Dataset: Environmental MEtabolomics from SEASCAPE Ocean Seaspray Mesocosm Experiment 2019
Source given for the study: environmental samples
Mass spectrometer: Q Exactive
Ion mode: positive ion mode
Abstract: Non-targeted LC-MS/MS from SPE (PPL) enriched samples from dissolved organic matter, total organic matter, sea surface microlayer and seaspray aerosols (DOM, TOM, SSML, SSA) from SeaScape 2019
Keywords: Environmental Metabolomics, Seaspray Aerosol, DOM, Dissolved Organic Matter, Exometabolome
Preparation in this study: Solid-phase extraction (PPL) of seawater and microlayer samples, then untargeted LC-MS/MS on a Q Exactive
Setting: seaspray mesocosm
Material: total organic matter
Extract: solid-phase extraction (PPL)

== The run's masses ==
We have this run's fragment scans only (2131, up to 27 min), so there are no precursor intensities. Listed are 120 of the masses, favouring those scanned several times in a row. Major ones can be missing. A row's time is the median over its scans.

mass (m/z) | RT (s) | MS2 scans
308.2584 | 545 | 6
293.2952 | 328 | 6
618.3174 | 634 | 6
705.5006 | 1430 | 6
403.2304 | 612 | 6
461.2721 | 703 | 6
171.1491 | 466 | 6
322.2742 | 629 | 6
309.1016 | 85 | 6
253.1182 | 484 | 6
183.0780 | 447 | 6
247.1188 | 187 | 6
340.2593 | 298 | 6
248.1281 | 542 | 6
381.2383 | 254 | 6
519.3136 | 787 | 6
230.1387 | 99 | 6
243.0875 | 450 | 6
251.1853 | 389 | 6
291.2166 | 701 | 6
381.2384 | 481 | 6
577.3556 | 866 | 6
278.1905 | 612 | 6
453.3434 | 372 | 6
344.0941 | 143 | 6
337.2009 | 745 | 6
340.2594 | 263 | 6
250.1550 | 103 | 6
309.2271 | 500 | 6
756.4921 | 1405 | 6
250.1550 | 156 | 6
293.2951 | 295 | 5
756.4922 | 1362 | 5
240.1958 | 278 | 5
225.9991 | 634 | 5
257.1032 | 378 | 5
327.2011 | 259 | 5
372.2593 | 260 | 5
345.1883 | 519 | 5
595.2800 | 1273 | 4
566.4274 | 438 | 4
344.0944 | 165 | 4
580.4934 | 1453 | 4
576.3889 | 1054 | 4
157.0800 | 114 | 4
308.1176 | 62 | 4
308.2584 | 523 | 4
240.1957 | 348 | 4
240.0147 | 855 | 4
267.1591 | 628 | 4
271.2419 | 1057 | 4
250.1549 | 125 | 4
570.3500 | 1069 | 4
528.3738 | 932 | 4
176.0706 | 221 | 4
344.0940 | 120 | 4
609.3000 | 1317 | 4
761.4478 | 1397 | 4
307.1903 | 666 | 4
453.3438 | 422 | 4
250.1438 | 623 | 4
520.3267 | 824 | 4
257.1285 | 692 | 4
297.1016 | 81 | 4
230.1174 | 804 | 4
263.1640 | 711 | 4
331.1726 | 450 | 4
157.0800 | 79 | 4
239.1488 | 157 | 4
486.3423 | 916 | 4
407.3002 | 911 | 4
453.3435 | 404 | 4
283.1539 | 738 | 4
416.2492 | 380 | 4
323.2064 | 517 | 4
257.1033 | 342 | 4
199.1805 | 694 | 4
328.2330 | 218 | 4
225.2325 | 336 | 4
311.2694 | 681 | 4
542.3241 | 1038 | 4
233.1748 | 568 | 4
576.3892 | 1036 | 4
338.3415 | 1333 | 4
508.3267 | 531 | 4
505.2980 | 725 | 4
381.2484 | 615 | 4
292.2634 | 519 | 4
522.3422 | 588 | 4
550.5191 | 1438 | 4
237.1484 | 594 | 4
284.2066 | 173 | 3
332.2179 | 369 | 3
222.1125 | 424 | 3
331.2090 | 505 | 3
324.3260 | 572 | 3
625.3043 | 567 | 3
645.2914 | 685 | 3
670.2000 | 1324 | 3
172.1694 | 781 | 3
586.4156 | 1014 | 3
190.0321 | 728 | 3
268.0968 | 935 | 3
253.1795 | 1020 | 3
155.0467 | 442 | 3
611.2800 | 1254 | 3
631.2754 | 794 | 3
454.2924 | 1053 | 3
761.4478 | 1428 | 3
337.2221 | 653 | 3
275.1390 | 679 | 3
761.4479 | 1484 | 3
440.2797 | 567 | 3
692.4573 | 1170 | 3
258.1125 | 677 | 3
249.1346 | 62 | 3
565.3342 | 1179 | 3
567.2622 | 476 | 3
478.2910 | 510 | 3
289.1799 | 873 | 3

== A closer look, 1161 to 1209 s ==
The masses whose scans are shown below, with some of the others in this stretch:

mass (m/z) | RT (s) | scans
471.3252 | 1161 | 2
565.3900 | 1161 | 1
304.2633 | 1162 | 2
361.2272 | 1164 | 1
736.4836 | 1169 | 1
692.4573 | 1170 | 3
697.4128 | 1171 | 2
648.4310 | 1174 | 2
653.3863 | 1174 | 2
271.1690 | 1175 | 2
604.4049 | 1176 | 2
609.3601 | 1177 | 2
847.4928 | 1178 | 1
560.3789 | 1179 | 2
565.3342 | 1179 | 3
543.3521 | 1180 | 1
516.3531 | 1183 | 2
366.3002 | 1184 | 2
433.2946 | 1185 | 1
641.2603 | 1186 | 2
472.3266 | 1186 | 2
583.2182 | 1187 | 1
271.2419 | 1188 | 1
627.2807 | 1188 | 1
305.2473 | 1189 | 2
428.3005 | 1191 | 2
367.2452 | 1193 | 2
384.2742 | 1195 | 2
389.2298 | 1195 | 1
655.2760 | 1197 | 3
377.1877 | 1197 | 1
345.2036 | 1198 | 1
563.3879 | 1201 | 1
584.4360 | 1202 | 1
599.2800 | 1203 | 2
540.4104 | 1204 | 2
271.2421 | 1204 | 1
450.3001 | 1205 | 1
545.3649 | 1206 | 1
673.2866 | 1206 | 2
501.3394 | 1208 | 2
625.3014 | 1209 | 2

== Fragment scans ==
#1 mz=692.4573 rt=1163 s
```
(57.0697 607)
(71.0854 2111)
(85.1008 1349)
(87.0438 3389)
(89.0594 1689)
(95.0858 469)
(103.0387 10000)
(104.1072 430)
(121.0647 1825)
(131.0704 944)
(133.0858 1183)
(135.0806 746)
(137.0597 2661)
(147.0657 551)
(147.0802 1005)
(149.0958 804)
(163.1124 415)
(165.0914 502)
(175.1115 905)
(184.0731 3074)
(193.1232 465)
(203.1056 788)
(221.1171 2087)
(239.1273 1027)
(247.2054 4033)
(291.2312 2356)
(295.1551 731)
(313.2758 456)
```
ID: Candidate ion formulas, none certain: C35H66NO12+ 0.73. If right, neutral C35H62O12, [M+NH4]+. Assuming C35H66NO12+: assigned product ions: 291.2312 C19H31O2+, 247.2054 C17H27O+, 239.1273 C13H19O4+, 221.1171 C13H17O3+, 203.1056 C13H15O2+, 193.1232 C12H17O2+, 175.1115 C12H15O+, 165.0914 C10H13O2+, 163.1124 C11H15O+, 149.0958 C10H13O+, 147.0802 C10H11O+, 147.0657 C6H11O4+, 137.0597 C8H9O2+, 135.0806 C9H11O+, 133.0858 C6H13O3+, 131.0704 C6H11O3+, 121.0647 C8H9O+, 103.0387 C4H7O3+, 95.0858 C7H11+, 89.0594 C4H9O2+, 87.0438 C4H7O2+, 85.1008 C6H13+, 71.0854 C5H11+, 57.0697 C4H9+.

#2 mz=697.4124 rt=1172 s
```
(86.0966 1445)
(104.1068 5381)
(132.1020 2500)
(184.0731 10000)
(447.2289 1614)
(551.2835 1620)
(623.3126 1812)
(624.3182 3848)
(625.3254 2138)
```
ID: Fragments with one fitting formula: 132.1020 C6H14NO2+, 104.1068 C5H14NO+, 86.0966 C5H12N+. Commonly read as 104.1068 (choline), though other structures fit.

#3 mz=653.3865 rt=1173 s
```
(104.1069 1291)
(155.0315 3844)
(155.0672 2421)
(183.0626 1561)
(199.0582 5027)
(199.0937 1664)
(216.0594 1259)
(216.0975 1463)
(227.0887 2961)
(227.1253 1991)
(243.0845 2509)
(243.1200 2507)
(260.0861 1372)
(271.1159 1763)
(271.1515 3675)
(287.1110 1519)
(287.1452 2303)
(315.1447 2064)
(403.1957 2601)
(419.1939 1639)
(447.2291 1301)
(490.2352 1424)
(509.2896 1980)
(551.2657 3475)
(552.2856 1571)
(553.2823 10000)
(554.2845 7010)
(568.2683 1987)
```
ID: C33H58NaO11+; most likely C33H58O11 as [M+Na]+. No structure assigned. Class: Benzene and substituted derivatives. Another ion of the same compound would help confirm this.
Peaks: 403.1957: C19H31O9+; 315.1447: C15H23O7+; 287.1110: C11H20NaO7+; 271.1515: C12H24NaO5+; 271.1159: C11H20NaO6+; 243.1200: C10H20NaO5+; 243.0845: C9H16NaO6+; 227.1253: C10H20NaO4+; 227.0887: C9H16NaO5+; 199.0937: C8H16NaO4+; 199.0582: C7H12NaO5+; 183.0626: C7H12NaO4+; 155.0672: C6H12NaO3+; 155.0315: C5H8NaO4+

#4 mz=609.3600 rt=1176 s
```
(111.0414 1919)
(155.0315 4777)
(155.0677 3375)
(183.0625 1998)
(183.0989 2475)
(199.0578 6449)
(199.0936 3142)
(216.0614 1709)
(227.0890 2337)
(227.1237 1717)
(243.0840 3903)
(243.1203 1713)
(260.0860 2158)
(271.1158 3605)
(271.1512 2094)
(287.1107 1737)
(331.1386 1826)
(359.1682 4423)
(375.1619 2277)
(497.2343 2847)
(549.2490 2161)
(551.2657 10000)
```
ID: C31H54NaO10+; most likely C31H54O10 as [M+Na]+. No structure assigned.
Chance of each structure for C31H54O10 [M+Na]+: CCCCCCCCc1ccc(OCCOCCOCCOCCOCCOCCOCCOCC(=O)OC)cc1: 16%; COC(=O)COCCOCCOCCOCCOCCOCCOCCOc1ccc(C(C)(C)CC(C)(C)C)cc1 (in silico): 7%; something else: 77%
Peaks: 497.2343: C23H38NaO10+; 375.1619: C15H28NaO9+; 359.1682: C15H28NaO8+; 331.1386: C15H23O8+; 287.1107: C11H20NaO7+; 271.1512: C12H24NaO5+; 271.1158: C11H20NaO6+; 243.1203: C10H20NaO5+; 243.0840: C9H16NaO6+; 227.0890: C9H16NaO5+; 199.0936: C8H16NaO4+; 199.0578: C7H12NaO5+; 183.0989: C8H16NaO3+; 183.0625: C7H12NaO4+; 155.0677: C6H12NaO3+; 155.0315: C5H8NaO4+; 111.0414: C4H8NaO2+

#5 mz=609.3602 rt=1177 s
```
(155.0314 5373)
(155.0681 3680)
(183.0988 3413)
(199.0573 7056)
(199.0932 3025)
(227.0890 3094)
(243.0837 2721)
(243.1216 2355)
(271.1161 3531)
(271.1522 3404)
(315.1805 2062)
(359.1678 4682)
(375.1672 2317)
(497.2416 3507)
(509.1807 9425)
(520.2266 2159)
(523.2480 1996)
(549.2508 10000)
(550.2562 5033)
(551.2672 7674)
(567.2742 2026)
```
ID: The ion is C31H54NaO10+. A better scan would help confirm this.

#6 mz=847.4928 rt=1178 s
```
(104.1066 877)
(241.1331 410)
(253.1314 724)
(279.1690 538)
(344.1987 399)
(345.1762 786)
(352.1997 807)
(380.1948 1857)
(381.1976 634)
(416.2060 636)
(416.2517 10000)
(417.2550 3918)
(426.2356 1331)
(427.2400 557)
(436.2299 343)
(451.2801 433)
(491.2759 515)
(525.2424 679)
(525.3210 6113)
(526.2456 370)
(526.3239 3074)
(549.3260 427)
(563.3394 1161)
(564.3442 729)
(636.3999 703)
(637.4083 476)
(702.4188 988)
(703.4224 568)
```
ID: C44H68N6NaO9+; most likely C44H68N6O9 as [M+Na]+. No structure assigned. A better scan would help confirm this.
Peaks: 702.4188: C38H57N5NaO6+; 525.2424: C24H34N6NaO6+; 416.2517: C21H35N3NaO4+; 380.1948: C20H27N3NaO3+; 352.1997: C19H27N3NaO2+; 345.1762: C14H25N4O6+; 253.1314: C14H18N2NaO+; 241.1331: C15H17N2O+; 104.1066: C5H14NO+

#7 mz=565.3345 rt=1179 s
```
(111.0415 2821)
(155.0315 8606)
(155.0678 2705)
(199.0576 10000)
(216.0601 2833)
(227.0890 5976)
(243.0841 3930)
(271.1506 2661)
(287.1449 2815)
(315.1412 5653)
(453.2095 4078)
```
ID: C29H50NaO9+; most likely C29H50O9 as [M+Na]+. No structure assigned. A better scan would help confirm this.
Peaks: 453.2095: C21H34NaO9+; 315.1412: C13H24NaO7+; 271.1506: C12H24NaO5+; 243.0841: C9H16NaO6+; 227.0890: C9H16NaO5+; 199.0576: C7H12NaO5+; 155.0678: C6H12NaO3+; 155.0315: C5H8NaO4+; 111.0415: C4H8NaO2+

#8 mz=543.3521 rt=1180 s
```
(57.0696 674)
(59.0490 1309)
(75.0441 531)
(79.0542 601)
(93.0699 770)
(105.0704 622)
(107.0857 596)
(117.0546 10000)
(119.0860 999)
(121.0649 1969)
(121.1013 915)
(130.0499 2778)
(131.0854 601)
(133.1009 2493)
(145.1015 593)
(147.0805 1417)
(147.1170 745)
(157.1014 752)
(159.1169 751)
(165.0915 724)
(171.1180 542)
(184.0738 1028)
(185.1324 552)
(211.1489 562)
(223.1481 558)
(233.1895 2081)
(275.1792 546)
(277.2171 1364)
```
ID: Elutes with scan 7, and the two masses fit one molecule, C29H50O9, as [M+Na]+ there and [M+H]+ here. From this scan alone: Fragments with one fitting formula: 165.0915 C10H13O2+, 159.1169 C12H15+, 157.1014 C12H13+, 147.1170 C11H15+, 145.1015 C11H13+, 133.1009 C10H13+, 131.0854 C10H11+, 130.0499 C5H8NO3+, 121.1013 C9H13+, 121.0649 C8H9O+, 119.0860 C9H11+, 117.0546 C5H9O3+, 107.0857 C8H11+, 93.0699 C7H9+, 79.0542 C6H7+, 75.0441 C3H7O2+, 59.0490 C3H7O+, 57.0696 C4H9+.

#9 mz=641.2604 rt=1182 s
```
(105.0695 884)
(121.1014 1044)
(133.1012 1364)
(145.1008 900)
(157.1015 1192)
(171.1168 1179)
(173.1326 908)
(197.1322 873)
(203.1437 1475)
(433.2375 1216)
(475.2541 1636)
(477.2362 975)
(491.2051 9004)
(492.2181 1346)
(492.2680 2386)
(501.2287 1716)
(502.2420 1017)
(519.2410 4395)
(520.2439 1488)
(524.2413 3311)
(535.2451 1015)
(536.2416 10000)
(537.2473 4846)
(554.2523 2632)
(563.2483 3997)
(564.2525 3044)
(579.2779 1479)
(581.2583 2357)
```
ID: Tentative composition C35H37N4O8+.
Peaks: 519.2410: C34H33NO4+•; 492.2181: C32H30NO4+; 203.1437: C14H19O+; 197.1322: C15H17+; 173.1326: C13H17+; 171.1168: C13H15+; 157.1015: C12H13+; 145.1008: C11H13+; 133.1012: C10H13+; 121.1014: C9H13+; 105.0695: C8H9+

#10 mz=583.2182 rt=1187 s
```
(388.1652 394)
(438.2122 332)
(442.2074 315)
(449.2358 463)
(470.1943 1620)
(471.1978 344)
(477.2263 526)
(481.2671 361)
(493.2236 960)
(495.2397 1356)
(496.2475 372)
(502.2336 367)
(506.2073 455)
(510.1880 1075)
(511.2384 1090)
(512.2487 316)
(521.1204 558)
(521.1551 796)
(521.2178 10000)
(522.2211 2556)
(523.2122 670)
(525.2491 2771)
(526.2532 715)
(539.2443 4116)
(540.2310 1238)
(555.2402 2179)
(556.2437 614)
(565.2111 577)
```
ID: C32H31N4O7+; most likely C32H30N4O7 as [M+H]+. No structure assigned. A better scan would help confirm this.
Peaks: 521.2178: C31H29N4O4+; 510.1880: C29H26N4O5+•; 506.2073: C31H28N3O4+; 495.2397: C30H31N4O3+; 493.2236: C30H29N4O3+; 470.1943: C27H26N4O4+•

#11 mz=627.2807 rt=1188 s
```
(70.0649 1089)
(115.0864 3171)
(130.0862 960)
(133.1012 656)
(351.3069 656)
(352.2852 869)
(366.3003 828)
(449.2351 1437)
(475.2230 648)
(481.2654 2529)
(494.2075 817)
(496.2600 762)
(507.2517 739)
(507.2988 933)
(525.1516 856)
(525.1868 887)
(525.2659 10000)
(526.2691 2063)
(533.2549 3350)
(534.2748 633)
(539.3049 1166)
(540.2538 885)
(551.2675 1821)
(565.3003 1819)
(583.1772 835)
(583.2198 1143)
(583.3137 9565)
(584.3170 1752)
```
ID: Tentative composition C35H39N4O7+. A better scan would help confirm this.

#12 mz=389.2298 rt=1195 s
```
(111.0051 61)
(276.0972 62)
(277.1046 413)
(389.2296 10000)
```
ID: Tentative composition C21H34NaO5+.
Peaks: 389.2296: precursor; 277.1046: C13H18NaO5+; 276.0972: C13H17NaO5+•; 111.0051: C3H4NaO3+

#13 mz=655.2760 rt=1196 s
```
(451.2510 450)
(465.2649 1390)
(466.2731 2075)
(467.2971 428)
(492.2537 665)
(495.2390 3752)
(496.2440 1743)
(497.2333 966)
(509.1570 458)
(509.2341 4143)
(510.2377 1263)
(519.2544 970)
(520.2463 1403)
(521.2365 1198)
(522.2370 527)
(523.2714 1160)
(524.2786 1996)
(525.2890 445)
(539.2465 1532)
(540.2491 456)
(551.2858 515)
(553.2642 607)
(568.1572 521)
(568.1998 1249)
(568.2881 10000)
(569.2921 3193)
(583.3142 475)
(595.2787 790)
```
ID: Tentative composition C36H39N4O8+. A better scan would help confirm this.
Peaks: 568.1998: C36H28N2O5+•; 524.2786: C34H38NO4+; 523.2714: C32H35N4O3+; 509.2341: C34H29N4O+; 492.2537: C33H34NO3+; 466.2731: C32H36NO2+

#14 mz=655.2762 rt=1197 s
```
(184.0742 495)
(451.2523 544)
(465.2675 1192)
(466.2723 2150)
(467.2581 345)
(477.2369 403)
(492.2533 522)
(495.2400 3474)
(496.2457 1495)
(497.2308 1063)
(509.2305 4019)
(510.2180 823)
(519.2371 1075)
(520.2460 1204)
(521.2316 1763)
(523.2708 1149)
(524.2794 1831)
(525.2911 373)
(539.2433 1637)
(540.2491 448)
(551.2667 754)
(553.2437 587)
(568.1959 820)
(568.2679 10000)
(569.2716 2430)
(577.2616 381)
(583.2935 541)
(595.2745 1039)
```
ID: Tentative composition C36H39N4O8+. A better scan would help confirm this.
Peaks: 568.1959: C33H30NO8+; 553.2437: C32H33N4O5+; 524.2794: C34H38NO4+; 521.2316: C34H33O5+; 519.2371: C31H35O7+; 510.2180: C34H28N3O2+; 495.2400: C30H31N4O3+; 492.2533: C33H34NO3+; 477.2369: C28H33N2O5+; 465.2675: C32H35NO2+•

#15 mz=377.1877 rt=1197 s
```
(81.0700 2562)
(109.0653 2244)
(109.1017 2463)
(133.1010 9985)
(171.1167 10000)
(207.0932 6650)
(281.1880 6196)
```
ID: Fragments with one fitting formula: 171.1167 C13H15+, 133.1010 C10H13+, 109.1017 C8H13+, 109.0653 C7H9O+, 81.0700 C6H9+.

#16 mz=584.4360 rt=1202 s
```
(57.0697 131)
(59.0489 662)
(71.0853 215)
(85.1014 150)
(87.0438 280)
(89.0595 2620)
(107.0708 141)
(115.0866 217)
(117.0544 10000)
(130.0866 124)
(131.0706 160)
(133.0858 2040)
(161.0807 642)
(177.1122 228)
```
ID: Tentatively CCCCCCCCCCCCOCCOCCOCCOCCOCCOCCOCCOCC(=O)OC or a related isomer (C29H58O10, [M+NH4]+). Class: Carboxylic acids and derivatives.
Peaks: 161.0807: C7H13O4+; 133.0858: C6H13O3+; 117.0544: C5H9O3+; 89.0595: C4H9O2+; 59.0489: C3H7O+

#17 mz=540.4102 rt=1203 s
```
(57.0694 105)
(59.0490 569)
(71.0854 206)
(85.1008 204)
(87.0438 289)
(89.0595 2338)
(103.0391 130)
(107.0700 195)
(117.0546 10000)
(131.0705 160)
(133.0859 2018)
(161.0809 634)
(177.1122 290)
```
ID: [M+NH4]+ of C27H54O9; probably CCCCCCCCCCCCOCCOCCOCCOCCOCCOCCOCC(=O)OC or a near isomer. Class: Carboxylic acids and derivatives.
Peaks: 161.0809: C7H13O4+; 133.0859: C6H13O3+; 117.0546: C5H9O3+; 89.0595: C4H9O2+; 59.0490: C3H7O+

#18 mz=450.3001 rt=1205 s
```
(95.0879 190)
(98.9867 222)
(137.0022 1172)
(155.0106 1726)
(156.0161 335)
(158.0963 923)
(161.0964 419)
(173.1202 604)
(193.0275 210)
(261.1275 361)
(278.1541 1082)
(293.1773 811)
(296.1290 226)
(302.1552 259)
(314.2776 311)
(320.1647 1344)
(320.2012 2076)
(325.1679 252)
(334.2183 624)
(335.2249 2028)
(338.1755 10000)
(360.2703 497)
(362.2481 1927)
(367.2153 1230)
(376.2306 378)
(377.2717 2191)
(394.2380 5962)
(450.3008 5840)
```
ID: C29H40NO3+; most likely C29H39NO3 as [M+H]+. No structure assigned.
Peaks: 450.3008: precursor; 394.2380: C25H32NO3+; 377.2717: C26H35NO+•; 367.2153: C23H29NO3+•; 362.2481: C25H32NO+; 338.1755: C21H24NO3+; 335.2249: C23H29NO+•; 320.2012: C22H26NO+; 320.1647: C21H22NO2+; 278.1541: C19H20NO+; 161.0964: C11H13O+; 158.0963: C11H12N+

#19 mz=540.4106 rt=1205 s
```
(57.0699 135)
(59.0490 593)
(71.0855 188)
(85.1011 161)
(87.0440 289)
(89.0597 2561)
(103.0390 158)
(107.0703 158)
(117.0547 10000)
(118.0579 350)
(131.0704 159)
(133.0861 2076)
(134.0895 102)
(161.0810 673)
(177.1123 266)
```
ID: [M+NH4]+ of C27H54O9; probably CCCCCCCCCCCCOCCOCCOCCOCCOCCOCCOCC(=O)OC or a near isomer. Class: Carboxylic acids and derivatives.
Peaks: 161.0810: C7H13O4+; 133.0861: C6H13O3+; 117.0547: C5H9O3+; 89.0597: C4H9O2+; 59.0490: C3H7O+

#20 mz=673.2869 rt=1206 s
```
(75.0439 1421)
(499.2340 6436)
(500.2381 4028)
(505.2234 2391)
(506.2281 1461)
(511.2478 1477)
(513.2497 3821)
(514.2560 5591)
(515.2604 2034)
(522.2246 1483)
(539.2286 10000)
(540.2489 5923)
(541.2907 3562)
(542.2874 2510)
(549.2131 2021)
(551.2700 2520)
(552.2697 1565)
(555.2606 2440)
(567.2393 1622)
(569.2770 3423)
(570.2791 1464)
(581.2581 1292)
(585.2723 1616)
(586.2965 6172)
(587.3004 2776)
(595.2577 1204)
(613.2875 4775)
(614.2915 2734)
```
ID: Fragments with one fitting formula: 75.0439 C3H7O2+.

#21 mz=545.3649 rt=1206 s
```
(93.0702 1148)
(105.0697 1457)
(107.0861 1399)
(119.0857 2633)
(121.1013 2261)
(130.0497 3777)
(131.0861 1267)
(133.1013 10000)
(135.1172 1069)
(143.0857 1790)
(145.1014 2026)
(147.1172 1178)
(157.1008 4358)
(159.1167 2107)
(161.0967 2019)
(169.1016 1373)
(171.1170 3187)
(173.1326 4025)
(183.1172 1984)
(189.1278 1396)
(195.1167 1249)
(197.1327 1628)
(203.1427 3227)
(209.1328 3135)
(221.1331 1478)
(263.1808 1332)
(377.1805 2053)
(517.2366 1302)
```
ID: Elutes with scan 17, and the two masses fit one molecule, C27H54O9, as [M+NH4]+ there and [M+Na]+ here. Tentatively CCCCCCCCCCCCOCCOCCOCCOCCOCCOCCOCC(=O)OC or a related isomer (C27H54O9, [M+Na]+). Class: Carboxylic acids and derivatives. Another ion of the same compound would help confirm this.
Peaks: 221.1331: C17H17+; 209.1328: C16H17+; 203.1427: C14H19O+; 197.1327: C15H17+; 195.1167: C15H15+; 189.1278: C13H17O+; 183.1172: C14H15+; 173.1326: C13H17+; 171.1170: C13H15+; 169.1016: C13H13+; 161.0967: C11H13O+; 159.1167: C12H15+; 157.1008: C12H13+; 147.1172: C11H15+; 145.1014: C11H13+; 143.0857: C11H11+; 135.1172: C10H15+; 133.1013: C10H13+; 131.0861: C10H11+; 121.1013: C9H13+; 119.0857: C9H11+; 107.0861: C8H11+; 105.0697: C8H9+; 93.0702: C7H9+

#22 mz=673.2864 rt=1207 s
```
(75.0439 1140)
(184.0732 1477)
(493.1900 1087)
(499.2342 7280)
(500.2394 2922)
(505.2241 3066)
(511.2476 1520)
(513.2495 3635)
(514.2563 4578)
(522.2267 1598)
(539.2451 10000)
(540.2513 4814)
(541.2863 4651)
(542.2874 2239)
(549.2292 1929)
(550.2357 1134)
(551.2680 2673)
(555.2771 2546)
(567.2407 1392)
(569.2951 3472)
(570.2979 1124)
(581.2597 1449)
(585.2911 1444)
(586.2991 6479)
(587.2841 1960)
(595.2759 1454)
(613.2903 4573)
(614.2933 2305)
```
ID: Candidate ion formulas, none certain: C30H50NaO13S+ 0.16. Fragments with one fitting formula: 75.0439 C3H7O2+.

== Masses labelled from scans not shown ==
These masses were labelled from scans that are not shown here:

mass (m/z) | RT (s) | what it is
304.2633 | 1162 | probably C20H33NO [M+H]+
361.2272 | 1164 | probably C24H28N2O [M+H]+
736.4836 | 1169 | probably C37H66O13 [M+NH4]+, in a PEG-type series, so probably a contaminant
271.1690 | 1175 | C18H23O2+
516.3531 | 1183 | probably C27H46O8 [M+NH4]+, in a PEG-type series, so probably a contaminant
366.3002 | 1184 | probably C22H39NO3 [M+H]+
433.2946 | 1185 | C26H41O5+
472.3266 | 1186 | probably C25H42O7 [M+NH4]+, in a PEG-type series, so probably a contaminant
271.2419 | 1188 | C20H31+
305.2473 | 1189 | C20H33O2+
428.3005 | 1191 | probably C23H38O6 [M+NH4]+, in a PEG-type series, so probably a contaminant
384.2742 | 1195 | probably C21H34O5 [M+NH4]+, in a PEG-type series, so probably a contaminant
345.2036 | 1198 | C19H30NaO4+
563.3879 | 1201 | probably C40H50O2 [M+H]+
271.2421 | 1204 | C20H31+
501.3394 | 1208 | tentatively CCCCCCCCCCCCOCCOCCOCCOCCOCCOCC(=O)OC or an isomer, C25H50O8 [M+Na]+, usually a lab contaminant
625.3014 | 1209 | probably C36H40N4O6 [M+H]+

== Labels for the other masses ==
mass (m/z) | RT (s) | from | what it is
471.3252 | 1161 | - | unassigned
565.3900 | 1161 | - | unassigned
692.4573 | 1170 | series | probably an ethoxylated polymer, one of a series with steps of C2H4O
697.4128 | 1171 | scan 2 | unassigned
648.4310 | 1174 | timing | probably [M+NH4]+ of the molecule that gives 653.3863 (C33H58O11)
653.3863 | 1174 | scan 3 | probably C33H58O11 [M+Na]+
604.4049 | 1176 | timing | probably [M+NH4]+ of the molecule that gives 609.3601 (C31H54O10)
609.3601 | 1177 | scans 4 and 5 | probably C31H54O10 [M+Na]+
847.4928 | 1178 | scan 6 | probably C44H68N6O9 [M+Na]+
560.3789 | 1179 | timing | probably [M+NH4]+ of the molecule that gives 565.3342 (C29H50O9)
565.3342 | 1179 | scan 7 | probably C29H50O9 [M+Na]+
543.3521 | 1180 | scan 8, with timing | probably [M+H]+ of the molecule that gives 565.3342 (C29H50O9)
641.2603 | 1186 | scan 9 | tentatively C35H37N4O8+
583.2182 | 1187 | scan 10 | probably C32H30N4O7 [M+H]+
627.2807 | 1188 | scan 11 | tentatively C35H39N4O7+
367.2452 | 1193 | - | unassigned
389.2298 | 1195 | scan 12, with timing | probably [M+Na]+ of the molecule that gives 384.2742 (C21H34O5), in a PEG-type series, so probably a contaminant
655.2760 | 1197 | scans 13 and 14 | tentatively C36H39N4O8+
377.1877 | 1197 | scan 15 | unassigned
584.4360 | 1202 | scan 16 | tentatively CCCCCCCCCCCCOCCOCCOCCOCCOCCOCCOCCOCC(=O)OC or an isomer, C29H58O10 [M+NH4]+, usually a lab contaminant
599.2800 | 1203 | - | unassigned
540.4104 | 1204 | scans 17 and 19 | likely CCCCCCCCCCCCOCCOCCOCCOCCOCCOCCOCC(=O)OC or an isomer, C27H54O9 [M+NH4]+, usually a lab contaminant
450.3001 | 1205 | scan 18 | probably C29H39NO3 [M+H]+
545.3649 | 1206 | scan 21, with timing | probably [M+Na]+ of the molecule that gives 540.4104 (likely CCCCCCCCCCCCOCCOCCOCCOCCOCCOCCOCC(=O)OC or an isomer), usually a lab contaminant
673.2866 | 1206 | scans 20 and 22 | unassigned

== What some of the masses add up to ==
- At 1174 s, 2 masses probably come from one molecule, C33H58O11: 653.3863 [M+Na]+ and 648.4310 [M+NH4]+.
- At 1177 s, 2 masses probably come from one molecule, C31H54O10: 609.3601 [M+Na]+ and 604.4049 [M+NH4]+.
- At 1179 s, 3 masses probably come from one molecule, C29H50O9: 565.3342 [M+Na]+, 543.3521 [M+H]+ and 560.3789 [M+NH4]+.
- At 1195 s, 2 masses probably come from one molecule, C21H34O5, in a PEG-type series, so probably a contaminant: 384.2742 [M+NH4]+ and 389.2298 [M+Na]+.
- At 1204 s, 2 masses probably come from one molecule, likely CCCCCCCCCCCCOCCOCCOCCOCCOCCOCCOCC(=O)OC or an isomer (C27H54O9), usually a lab contaminant: 540.4104 [M+NH4]+ and 545.3649 [M+Na]+.